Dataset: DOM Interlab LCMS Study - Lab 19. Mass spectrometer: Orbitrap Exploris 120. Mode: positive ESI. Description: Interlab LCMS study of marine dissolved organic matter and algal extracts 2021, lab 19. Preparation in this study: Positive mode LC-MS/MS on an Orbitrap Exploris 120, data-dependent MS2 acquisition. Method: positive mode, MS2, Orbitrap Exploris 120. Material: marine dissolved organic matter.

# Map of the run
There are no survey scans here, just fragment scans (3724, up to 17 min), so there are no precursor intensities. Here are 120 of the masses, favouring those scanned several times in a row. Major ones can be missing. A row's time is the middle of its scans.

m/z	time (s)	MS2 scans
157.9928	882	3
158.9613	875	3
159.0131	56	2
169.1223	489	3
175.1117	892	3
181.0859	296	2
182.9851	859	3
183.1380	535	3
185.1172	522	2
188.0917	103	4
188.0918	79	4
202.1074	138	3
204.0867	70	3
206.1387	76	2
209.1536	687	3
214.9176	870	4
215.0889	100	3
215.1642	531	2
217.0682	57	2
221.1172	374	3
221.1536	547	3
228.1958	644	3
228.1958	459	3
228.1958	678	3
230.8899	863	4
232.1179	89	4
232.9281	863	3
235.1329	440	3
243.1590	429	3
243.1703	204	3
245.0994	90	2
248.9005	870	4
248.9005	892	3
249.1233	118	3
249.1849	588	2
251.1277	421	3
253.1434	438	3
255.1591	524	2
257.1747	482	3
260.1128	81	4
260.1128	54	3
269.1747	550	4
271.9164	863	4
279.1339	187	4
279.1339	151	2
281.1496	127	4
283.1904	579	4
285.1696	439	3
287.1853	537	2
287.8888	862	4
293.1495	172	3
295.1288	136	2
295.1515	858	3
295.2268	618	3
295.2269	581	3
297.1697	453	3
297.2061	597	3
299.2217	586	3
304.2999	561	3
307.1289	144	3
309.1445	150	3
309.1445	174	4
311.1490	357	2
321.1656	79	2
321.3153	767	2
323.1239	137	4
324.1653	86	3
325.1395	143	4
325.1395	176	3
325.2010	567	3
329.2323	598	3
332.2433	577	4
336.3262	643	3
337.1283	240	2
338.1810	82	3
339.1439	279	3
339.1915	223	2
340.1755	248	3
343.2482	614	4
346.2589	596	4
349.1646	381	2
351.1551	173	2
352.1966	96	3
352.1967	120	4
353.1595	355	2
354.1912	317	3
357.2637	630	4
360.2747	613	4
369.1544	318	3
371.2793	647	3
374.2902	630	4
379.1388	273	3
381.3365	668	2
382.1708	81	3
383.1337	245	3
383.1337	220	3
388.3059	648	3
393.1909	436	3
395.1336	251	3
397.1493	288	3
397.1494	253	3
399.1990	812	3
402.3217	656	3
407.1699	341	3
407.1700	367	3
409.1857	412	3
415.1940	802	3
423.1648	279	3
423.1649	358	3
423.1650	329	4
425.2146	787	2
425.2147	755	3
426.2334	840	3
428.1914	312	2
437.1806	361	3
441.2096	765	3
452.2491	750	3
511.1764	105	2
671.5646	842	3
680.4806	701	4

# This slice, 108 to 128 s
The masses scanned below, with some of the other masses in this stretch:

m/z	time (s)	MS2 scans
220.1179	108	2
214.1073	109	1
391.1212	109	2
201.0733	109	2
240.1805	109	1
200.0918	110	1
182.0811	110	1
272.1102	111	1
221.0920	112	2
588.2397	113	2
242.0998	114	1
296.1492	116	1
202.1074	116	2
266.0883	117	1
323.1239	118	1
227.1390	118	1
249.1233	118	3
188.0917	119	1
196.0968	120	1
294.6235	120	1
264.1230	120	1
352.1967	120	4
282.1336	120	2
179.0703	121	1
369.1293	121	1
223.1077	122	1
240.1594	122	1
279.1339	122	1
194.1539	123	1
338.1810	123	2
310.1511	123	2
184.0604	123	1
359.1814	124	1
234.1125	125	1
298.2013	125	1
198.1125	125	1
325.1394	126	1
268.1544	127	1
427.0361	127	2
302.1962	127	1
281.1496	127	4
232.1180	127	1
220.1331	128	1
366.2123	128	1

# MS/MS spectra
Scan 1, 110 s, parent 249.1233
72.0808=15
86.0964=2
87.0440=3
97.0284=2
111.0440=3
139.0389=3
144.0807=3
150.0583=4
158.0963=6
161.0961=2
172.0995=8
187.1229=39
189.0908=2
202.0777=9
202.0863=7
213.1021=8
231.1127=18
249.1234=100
Ion formula C13H17N2O3+; adduct and structure open.
Peak assignments:
  m/z 249.1234 precursor
  m/z 231.1127 C13H15N2O2+ (H2O lost)
  m/z 213.1021 C13H13N2O+ (2 H2O lost)
  m/z 189.0908 C12H13O2+ (CH4N2O lost)
  m/z 187.1229 C12H15N2+ (CH2O3 lost)
  m/z 172.0995 C11H12N2+•
  m/z 161.0961 C11H13O+ (C2H4N2O2 lost)
  m/z 158.0963 C11H12N+ (C2H5NO3 lost)
  m/z 144.0807 C10H10N+
  m/z 139.0389 C7H7O3+
  m/z 111.0440 C6H7O2+
  m/z 97.0284 C5H5O2+
  m/z 87.0440 C4H7O2+
  m/z 86.0964 C5H12N+
  m/z 72.0808 C4H10N+

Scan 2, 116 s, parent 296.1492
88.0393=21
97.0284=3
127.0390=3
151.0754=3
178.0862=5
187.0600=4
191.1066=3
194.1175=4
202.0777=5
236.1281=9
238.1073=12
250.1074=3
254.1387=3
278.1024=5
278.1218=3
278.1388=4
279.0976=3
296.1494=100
Ion formula C15H22NO5+; adduct and structure open.
Peak assignments:
  m/z 296.1494 precursor
  m/z 278.1388 C15H20NO4+ (H2O lost)
  m/z 254.1387 C13H20NO4+ (C2H2O lost)
  m/z 250.1074 C13H16NO4+ (C2H6O lost)
  m/z 238.1073 C12H16NO4+ (C3H6O lost)
  m/z 236.1281 C13H18NO3+ (C2H4O2 lost)
  m/z 194.1175 C11H16NO2+
  m/z 191.1066 C12H15O2+
  m/z 187.0600 C8H11O5+
  m/z 178.0862 C10H12NO2+
  m/z 151.0754 C9H11O2+
  m/z 127.0390 C6H7O3+
  m/z 97.0284 C5H5O2+
  m/z 88.0393 C3H6NO2+

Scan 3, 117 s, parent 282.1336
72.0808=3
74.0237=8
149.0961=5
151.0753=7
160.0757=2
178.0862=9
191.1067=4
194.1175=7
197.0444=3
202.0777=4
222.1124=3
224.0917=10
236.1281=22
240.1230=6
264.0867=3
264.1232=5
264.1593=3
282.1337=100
Ion C14H20NO5+, likely [M+H]+ of C14H19NO5; structure open.
Peak assignments:
  m/z 282.1337 precursor
  m/z 264.1232 C14H18NO4+ (H2O lost)
  m/z 240.1230 C12H18NO4+ (C2H2O lost)
  m/z 236.1281 C13H18NO3+ (CH2O2 lost)
  m/z 224.0917 C11H14NO4+ (C3H6O lost)
  m/z 222.1124 C12H16NO3+ (C2H4O2 lost)
  m/z 197.0444 C9H9O5+ (C5H11N lost)
  m/z 194.1175 C11H16NO2+ (C3H4O3 lost)
  m/z 191.1067 C12H15O2+ (C2H5NO3 lost)
  m/z 178.0862 C10H12NO2+
  m/z 160.0757 C10H10NO+
  m/z 151.0753 C9H11O2+
  m/z 149.0961 C10H13O+
  m/z 74.0237 C2H4NO2+
  m/z 72.0808 C4H10N+

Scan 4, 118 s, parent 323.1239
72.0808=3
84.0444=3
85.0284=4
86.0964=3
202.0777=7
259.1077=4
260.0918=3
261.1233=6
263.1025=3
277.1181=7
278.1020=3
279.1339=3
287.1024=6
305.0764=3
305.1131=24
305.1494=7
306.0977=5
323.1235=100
Best ion formula, uncertain: C15H19N2O6+.
Peak assignments:
  m/z 323.1235 precursor
  m/z 306.0977 C15H16NO6+ (NH3 lost)
  m/z 305.1131 C15H17N2O5+ (H2O lost)
  m/z 287.1024 C15H15N2O4+ (2 H2O lost)
  m/z 279.1339 C14H19N2O4+ (CO2 lost)
  m/z 278.1020 C14H16NO5+ (CH3NO lost)
  m/z 277.1181 C14H17N2O4+ (CH2O2 lost)
  m/z 263.1025 C13H15N2O4+ (C2H4O2 lost)
  m/z 261.1233 C14H17N2O3+ (CH2O3 lost)
  m/z 260.0918 C14H14NO4+ (CH5NO2 lost)
  m/z 259.1077 C14H15N2O3+ (CH2O2 + H2O lost)
  m/z 86.0964 C5H12N+
  m/z 85.0284 C4H5O2+
  m/z 84.0444 C4H6NO+
  m/z 72.0808 C4H10N+

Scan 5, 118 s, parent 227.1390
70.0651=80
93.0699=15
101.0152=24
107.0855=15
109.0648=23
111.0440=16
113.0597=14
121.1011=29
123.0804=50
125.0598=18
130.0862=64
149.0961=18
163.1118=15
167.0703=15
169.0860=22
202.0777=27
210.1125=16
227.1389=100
Ion C11H19N2O3+, likely [M+H]+ of C11H18N2O3; structure open.
Peak assignments:
  m/z 227.1389 precursor
  m/z 210.1125 C11H16NO3+ (NH3 lost)
  m/z 169.0860 C9H13O3+ (C2H6N2 lost)
  m/z 167.0703 C9H11O3+ (C2H8N2 lost)
  m/z 149.0961 C10H13O+ (CH6N2O2 lost)
  m/z 130.0862 C6H12NO2+ (C5H7NO lost)
  m/z 125.0598 C7H9O2+
  m/z 113.0597 C6H9O2+
  m/z 111.0440 C6H7O2+
  m/z 109.0648 C7H9O+
  m/z 107.0855 C8H11+
  m/z 93.0699 C7H9+
  m/z 70.0651 C4H8N+

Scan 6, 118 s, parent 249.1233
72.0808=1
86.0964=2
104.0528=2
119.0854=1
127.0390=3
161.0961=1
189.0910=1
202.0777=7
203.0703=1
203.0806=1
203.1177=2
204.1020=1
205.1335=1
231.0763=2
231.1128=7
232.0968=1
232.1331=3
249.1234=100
Best ion formula, uncertain: C13H17N2O3+.
Peak assignments:
  m/z 249.1234 precursor
  m/z 232.0968 C13H14NO3+ (NH3 lost)
  m/z 231.1128 C13H15N2O2+ (H2O lost)
  m/z 205.1335 C12H17N2O+ (CO2 lost)
  m/z 204.1020 C12H14NO2+ (CH3NO lost)
  m/z 203.1177 C12H15N2O+ (CH2O2 lost)
  m/z 203.0703 C12H11O3+ (CH6N2 lost)
  m/z 189.0910 C12H13O2+ (CH4N2O lost)
  m/z 161.0961 C11H13O+ (C2H4N2O2 lost)
  m/z 127.0390 C6H7O3+
  m/z 119.0854 C9H11+
  m/z 86.0964 C5H12N+
  m/z 72.0808 C4H10N+

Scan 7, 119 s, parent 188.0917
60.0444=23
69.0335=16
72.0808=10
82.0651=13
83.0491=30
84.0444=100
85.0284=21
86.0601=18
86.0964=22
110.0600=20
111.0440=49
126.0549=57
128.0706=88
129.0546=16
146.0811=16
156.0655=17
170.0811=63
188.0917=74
Ion formula C8H14NO4+; adduct and structure open. May be an in-source fragment.
Peak assignments:
  m/z 188.0917 precursor
  m/z 170.0811 C8H12NO3+ (H2O lost)
  m/z 156.0655 C7H10NO3+ (CH4O lost)
  m/z 146.0811 C6H12NO3+ (C2H2O lost)
  m/z 129.0546 C6H9O3+ (C2H5NO lost)
  m/z 128.0706 C6H10NO2+ (C2H4O2 lost)
  m/z 126.0549 C6H8NO2+ (C2H6O2 lost)
  m/z 111.0440 C6H7O2+ (C2H7NO2 lost)
  m/z 110.0600 C6H8NO+ (C2H6O3 lost)
  m/z 86.0964 C5H12N+
  m/z 86.0601 C4H8NO+
  m/z 85.0284 C4H5O2+
  m/z 84.0444 C4H6NO+
  m/z 83.0491 C5H7O+
  m/z 82.0651 C5H8N+
  m/z 72.0808 C4H10N+
  m/z 69.0335 C4H5O+
  m/z 60.0444 C2H6NO+

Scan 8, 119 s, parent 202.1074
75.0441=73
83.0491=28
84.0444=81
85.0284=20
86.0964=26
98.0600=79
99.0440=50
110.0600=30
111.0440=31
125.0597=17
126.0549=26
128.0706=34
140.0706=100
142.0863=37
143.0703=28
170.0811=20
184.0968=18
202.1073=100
Ion formula C9H16NO4+; adduct and structure open.
Peak assignments:
  m/z 202.1073 precursor
  m/z 184.0968 C9H14NO3+ (H2O lost)
  m/z 170.0811 C8H12NO3+ (CH4O lost)
  m/z 143.0703 C7H11O3+ (C2H5NO lost)
  m/z 142.0863 C7H12NO2+ (C2H4O2 lost)
  m/z 140.0706 C7H10NO2+ (C2H6O2 lost)
  m/z 128.0706 C6H10NO2+ (C3H6O2 lost)
  m/z 126.0549 C6H8NO2+ (C3H8O2 lost)
  m/z 125.0597 C7H9O2+ (C2H7NO2 lost)
  m/z 111.0440 C6H7O2+ (C3H9NO2 lost)
  m/z 110.0600 C6H8NO+ (C3H8O3 lost)
  m/z 99.0440 C5H7O2+
  m/z 98.0600 C5H8NO+
  m/z 86.0964 C5H12N+
  m/z 85.0284 C4H5O2+
  m/z 84.0444 C4H6NO+
  m/z 83.0491 C5H7O+
  m/z 75.0441 C3H7O2+

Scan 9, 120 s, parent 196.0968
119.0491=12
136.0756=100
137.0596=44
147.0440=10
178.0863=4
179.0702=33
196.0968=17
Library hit: Tyrosine methyl ester; C10H13NO3; [M+H]+; c1cc(CC(N)C(=O)OC)ccc1O. Belongs to Organic acids and derivatives / Carboxylic acids and derivatives.
Peak assignments:
  m/z 196.0968 precursor
  m/z 179.0702 C10H11O3+ (NH3 lost)
  m/z 147.0440 C9H7O2+
  m/z 137.0596 C8H9O2+ (C2H5NO lost)
  m/z 136.0756 C8H10NO+ tyrosine immonium
  m/z 119.0491 C8H7O+ (C2H7NO2 lost)

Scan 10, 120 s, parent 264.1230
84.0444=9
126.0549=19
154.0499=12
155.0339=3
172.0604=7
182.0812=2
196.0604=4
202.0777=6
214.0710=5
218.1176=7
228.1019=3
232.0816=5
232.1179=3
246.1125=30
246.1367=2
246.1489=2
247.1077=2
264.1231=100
Comes out with scan 3, and the two masses fit one molecule, C14H19NO5, as [M+H]+ there and [M+H-H2O]+ here. So this ion is probably C14H18NO4+.
Peak assignments:
  m/z 264.1231 precursor
  m/z 246.1125 C14H16NO3+ (H2O lost)
  m/z 228.1019 C14H14NO2+ (2 H2O lost)
  m/z 218.1176 C13H16NO2+ (CH2O2 lost)
  m/z 196.0604 C9H10NO4+ (C5H8 lost)
  m/z 182.0812 C9H12NO3+ (C5H6O lost)
  m/z 172.0604 C7H10NO4+ (C7H8 lost)
  m/z 155.0339 C7H7O4+
  m/z 154.0499 C7H8NO3+
  m/z 126.0549 C6H8NO2+
  m/z 84.0444 C4H6NO+

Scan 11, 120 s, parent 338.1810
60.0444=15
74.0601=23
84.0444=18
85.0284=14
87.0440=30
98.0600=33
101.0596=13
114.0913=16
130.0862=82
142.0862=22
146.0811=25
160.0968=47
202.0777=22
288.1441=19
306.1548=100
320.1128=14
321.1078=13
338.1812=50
Ion C14H28NO8+, likely [M+H]+ of C14H27NO8; structure open. Class: Organooxygen compounds.
Peak assignments:
  m/z 338.1812 precursor
  m/z 306.1548 C13H24NO7+ (CH4O lost)
  m/z 288.1441 C13H22NO6+
  m/z 160.0968 C7H14NO3+
  m/z 146.0811 C6H12NO3+
  m/z 142.0862 C7H12NO2+
  m/z 130.0862 C6H12NO2+
  m/z 114.0913 C6H12NO+
  m/z 101.0596 C5H9O2+
  m/z 98.0600 C5H8NO+
  m/z 87.0440 C4H7O2+
  m/z 85.0284 C4H5O2+
  m/z 84.0444 C4H6NO+
  m/z 74.0601 C3H8NO+
  m/z 60.0444 C2H6NO+

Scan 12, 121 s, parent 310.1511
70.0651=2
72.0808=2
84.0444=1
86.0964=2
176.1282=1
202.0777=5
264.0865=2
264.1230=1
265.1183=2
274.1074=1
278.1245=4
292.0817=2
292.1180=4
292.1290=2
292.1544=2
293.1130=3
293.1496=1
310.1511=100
Probably not a sample metabolite as such: calcium adduct ion, CaC15H28NOS+.

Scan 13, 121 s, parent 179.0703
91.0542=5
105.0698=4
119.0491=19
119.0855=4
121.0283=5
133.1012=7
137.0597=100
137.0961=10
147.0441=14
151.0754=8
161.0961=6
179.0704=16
Appears at about the same time as scan 9, and the two masses fit one molecule, C10H13NO3, as [M+H]+ there and [M+H-NH3]+ here. So this ion is probably C10H11O3+.
Peak assignments:
  m/z 179.0704 precursor
  m/z 151.0754 C9H11O2+ (CO lost)
  m/z 147.0441 C9H7O2+ (CH4O lost)
  m/z 137.0597 C8H9O2+ (C2H2O lost)
  m/z 121.0283 C7H5O2+ (C3H6O lost)
  m/z 119.0491 C8H7O+ (C2H4O2 lost)
  m/z 105.0698 C8H9+ (C2H2O3 lost)
  m/z 91.0542 C7H7+ (C3H4O3 lost)

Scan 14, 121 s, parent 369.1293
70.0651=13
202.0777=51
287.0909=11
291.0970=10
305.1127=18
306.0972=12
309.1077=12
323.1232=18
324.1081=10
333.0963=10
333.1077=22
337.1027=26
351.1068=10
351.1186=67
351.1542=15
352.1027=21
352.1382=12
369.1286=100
Best ion formula, uncertain: C16H21N2O8+.
Peak assignments:
  m/z 369.1286 precursor
  m/z 352.1027 C16H18NO8+ (NH3 lost)
  m/z 351.1186 C16H19N2O7+ (H2O lost)
  m/z 337.1027 C15H17N2O7+ (CH4O lost)
  m/z 333.1077 C16H17N2O6+ (2 H2O lost)
  m/z 324.1081 C15H18NO7+ (CH3NO lost)
  m/z 323.1232 C15H19N2O6+ (CH2O2 lost)
  m/z 309.1077 C14H17N2O6+ (C2H4O2 lost)
  m/z 306.0972 C15H16NO6+ (CH5NO2 lost)
  m/z 305.1127 C15H17N2O5+ (CH2O2 + H2O lost)
  m/z 291.0970 C14H15N2O5+ (C2H6O3 lost)
  m/z 70.0651 C4H8N+

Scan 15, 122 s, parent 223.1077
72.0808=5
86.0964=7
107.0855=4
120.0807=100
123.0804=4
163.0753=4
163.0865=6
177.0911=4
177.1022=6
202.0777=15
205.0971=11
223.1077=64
Ion C11H15N2O3+, likely [M+H]+ of C11H14N2O3; structure open. Class: Carboxylic acids and derivatives.
Peak assignments:
  m/z 223.1077 precursor
  m/z 205.0971 C11H13N2O2+ (H2O lost)
  m/z 177.1022 C10H13N2O+ (CH2O2 lost)
  m/z 163.0865 C9H11N2O+ (C2H4O2 lost)
  m/z 163.0753 C10H11O2+ (CH4N2O lost)
  m/z 120.0807 C8H10N+
  m/z 107.0855 C8H11+
  m/z 86.0964 C5H12N+
  m/z 72.0808 C4H10N+

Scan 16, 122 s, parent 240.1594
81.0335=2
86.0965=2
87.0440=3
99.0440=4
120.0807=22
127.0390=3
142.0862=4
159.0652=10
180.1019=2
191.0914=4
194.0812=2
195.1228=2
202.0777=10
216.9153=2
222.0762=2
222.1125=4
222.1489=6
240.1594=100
Ion formula C13H22NO3+; adduct and structure open.
Peak assignments:
  m/z 240.1594 precursor
  m/z 222.1489 C13H20NO2+ (H2O lost)
  m/z 180.1019 C10H14NO2+ (C3H8O lost)
  m/z 142.0862 C7H12NO2+ (C6H10O lost)
  m/z 127.0390 C6H7O3+
  m/z 120.0807 C8H10N+
  m/z 99.0440 C5H7O2+
  m/z 87.0440 C4H7O2+
  m/z 86.0965 C5H12N+
  m/z 81.0335 C5H5O+

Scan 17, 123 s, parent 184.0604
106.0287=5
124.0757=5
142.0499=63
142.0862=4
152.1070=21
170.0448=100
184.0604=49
Ion C8H10NO4+, likely [M+H]+ of C8H9NO4; structure open. Class: Pyridines and derivatives.
Possible structures for C8H9NO4 [M+H]+ (probability):
  methyl 5-(dihydroxymethyl)pyridine-2-carboxylate, COC(=O)c1ccc(C(O)O)cn1, p=0.16
  none of these, p=0.84
Peak assignments:
  m/z 184.0604 precursor
  m/z 170.0448 C7H8NO4+ (CH2 lost)
  m/z 142.0499 C6H8NO3+ (C2H2O lost)
  m/z 106.0287 C6H4NO+ (C2H6O3 lost)

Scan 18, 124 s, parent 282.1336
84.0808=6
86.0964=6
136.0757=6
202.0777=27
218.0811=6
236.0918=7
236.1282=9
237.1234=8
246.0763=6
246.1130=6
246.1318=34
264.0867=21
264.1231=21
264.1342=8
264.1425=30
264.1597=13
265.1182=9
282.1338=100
Ion formula C14H20NO5+; adduct and structure open. A better scan would help confirm this.

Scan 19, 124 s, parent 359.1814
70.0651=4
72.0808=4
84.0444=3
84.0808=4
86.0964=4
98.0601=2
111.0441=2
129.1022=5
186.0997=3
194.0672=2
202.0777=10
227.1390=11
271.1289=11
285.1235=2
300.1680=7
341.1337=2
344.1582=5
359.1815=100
Best ion formula, uncertain: C16H27N2O7+.
Peak assignments:
  m/z 359.1815 precursor
  m/z 344.1582 C15H24N2O7+•
  m/z 300.1680 C14H24N2O5+•
  m/z 271.1289 C12H19N2O5+ (C4H8O2 lost)
  m/z 227.1390 C11H19N2O3+
  m/z 129.1022 C6H13N2O+
  m/z 111.0441 C6H7O2+
  m/z 98.0601 C5H8NO+
  m/z 86.0964 C5H12N+
  m/z 84.0808 C5H10N+
  m/z 84.0444 C4H6NO+
  m/z 72.0808 C4H10N+
  m/z 70.0651 C4H8N+

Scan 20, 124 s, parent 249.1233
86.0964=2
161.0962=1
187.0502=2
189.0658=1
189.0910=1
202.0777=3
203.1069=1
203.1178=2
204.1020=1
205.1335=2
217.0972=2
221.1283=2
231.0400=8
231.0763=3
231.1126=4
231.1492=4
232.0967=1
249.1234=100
Best ion formula, uncertain: C13H17N2O3+. A better scan would help confirm this.
Peak assignments:
  m/z 249.1234 precursor
  m/z 232.0967 C13H14NO3+ (NH3 lost)
  m/z 231.1126 C13H15N2O2+ (H2O lost)
  m/z 221.1283 C12H17N2O2+ (CO lost)
  m/z 217.0972 C12H13N2O2+ (CH4O lost)
  m/z 205.1335 C12H17N2O+ (CO2 lost)
  m/z 204.1020 C12H14NO2+ (CH3NO lost)
  m/z 203.1178 C12H15N2O+ (CH2O2 lost)
  m/z 189.0910 C12H13O2+ (CH4N2O lost)
  m/z 189.0658 C10H9N2O2+ (C3H8O lost)
  m/z 187.0502 C10H7N2O2+
  m/z 161.0962 C11H13O+ (C2H4N2O2 lost)
  m/z 86.0964 C5H12N+

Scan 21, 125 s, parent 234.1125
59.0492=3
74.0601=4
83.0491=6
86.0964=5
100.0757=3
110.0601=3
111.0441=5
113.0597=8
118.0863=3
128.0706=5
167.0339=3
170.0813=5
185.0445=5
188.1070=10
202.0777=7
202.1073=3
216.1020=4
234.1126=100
Ion formula C13H16NO3+; adduct and structure open.
Peak assignments:
  m/z 234.1126 precursor
  m/z 216.1020 C13H14NO2+ (H2O lost)
  m/z 188.1070 C12H14NO+ (CH2O2 lost)
  m/z 170.0813 C8H12NO3+ (C5H4 lost)
  m/z 128.0706 C6H10NO2+
  m/z 118.0863 C5H12NO2+
  m/z 113.0597 C6H9O2+
  m/z 111.0441 C6H7O2+
  m/z 110.0601 C6H8NO+
  m/z 100.0757 C5H10NO+
  m/z 86.0964 C5H12N+
  m/z 83.0491 C5H7O+
  m/z 74.0601 C3H8NO+
  m/z 59.0492 C3H7O+

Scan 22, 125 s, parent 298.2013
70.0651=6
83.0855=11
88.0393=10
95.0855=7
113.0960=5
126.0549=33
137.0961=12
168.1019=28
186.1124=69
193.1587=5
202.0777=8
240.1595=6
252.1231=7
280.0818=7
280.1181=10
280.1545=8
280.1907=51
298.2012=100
Ion formula C16H28NO4+; adduct and structure open.
Peak assignments:
  m/z 298.2012 precursor
  m/z 280.1907 C16H26NO3+ (H2O lost)
  m/z 240.1595 C13H22NO3+ (C3H6O lost)
  m/z 193.1587 C13H21O+
  m/z 186.1124 C9H16NO3+
  m/z 168.1019 C9H14NO2+
  m/z 126.0549 C6H8NO2+
  m/z 113.0960 C7H13O+
  m/z 95.0855 C7H11+
  m/z 88.0393 C3H6NO2+
  m/z 83.0855 C6H11+
  m/z 70.0651 C4H8N+

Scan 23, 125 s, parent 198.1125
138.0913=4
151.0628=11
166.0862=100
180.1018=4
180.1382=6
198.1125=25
Ion C10H16NO3+, likely [M+H]+ of C10H15NO3; structure open.
Peak assignments:
  m/z 198.1125 precursor
  m/z 180.1018 C10H14NO2+ (H2O lost)
  m/z 166.0862 C9H12NO2+ (CH4O lost)
  m/z 151.0628 C8H9NO2+•
  m/z 138.0913 C8H12NO+ (C2H4O2 lost)

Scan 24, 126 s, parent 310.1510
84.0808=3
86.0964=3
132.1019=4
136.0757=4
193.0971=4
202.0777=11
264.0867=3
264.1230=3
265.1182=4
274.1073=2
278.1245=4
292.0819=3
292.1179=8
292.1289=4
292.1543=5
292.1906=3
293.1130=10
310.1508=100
Probably not a sample metabolite as such: calcium adduct ion, CaC15H28NOS+.

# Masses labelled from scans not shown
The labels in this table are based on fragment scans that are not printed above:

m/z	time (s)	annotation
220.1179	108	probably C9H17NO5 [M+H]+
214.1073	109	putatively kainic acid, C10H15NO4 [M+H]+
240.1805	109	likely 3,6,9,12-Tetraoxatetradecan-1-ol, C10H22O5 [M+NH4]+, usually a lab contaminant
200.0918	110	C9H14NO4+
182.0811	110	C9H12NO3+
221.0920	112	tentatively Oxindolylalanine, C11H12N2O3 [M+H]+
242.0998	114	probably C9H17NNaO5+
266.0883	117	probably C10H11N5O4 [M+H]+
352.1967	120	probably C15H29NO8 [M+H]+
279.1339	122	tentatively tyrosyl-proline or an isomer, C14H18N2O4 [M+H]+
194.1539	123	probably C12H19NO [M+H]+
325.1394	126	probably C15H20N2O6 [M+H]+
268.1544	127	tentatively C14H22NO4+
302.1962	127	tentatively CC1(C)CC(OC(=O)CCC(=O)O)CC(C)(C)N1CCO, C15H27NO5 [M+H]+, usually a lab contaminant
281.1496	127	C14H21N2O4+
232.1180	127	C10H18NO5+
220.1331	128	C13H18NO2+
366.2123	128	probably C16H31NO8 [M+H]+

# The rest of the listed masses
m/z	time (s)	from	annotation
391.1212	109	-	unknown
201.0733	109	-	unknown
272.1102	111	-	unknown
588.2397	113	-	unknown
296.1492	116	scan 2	C15H22NO5+
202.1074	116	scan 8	C9H16NO4+
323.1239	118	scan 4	tentatively C15H19N2O6+
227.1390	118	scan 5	probably C11H18N2O3 [M+H]+
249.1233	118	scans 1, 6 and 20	C13H17N2O3+
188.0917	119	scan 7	C8H14NO4+
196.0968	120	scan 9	putatively Tyrosine methyl ester, C10H13NO3 [M+H]+
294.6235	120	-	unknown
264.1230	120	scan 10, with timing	probably [M+H-H2O]+ of the molecule that gives 282.1336 (C14H19NO5)
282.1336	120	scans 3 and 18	probably C14H19NO5 [M+H]+
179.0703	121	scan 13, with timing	probably [M+H-NH3]+ of the molecule that gives 196.0968 (putatively Tyrosine methyl ester)
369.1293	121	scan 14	tentatively C16H21N2O8+
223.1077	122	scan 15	probably C11H14N2O3 [M+H]+
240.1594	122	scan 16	C13H22NO3+
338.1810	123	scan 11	probably C14H27NO8 [M+H]+
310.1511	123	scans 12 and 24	probably a calcium adduct ion
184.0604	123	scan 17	probably C8H9NO4 [M+H]+
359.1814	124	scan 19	tentatively C16H27N2O7+
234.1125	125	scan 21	C13H16NO3+
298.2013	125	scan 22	C16H28NO4+
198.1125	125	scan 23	probably C10H15NO3 [M+H]+
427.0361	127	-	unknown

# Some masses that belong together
- At 120 s, 2 masses probably come from one molecule, putatively Tyrosine methyl ester (C10H13NO3): 196.0968 [M+H]+ and 179.0703 [M+H-NH3]+.
- At 120 s, 2 masses probably come from one molecule, C14H19NO5: 282.1336 [M+H]+ and 264.1230 [M+H-H2O]+.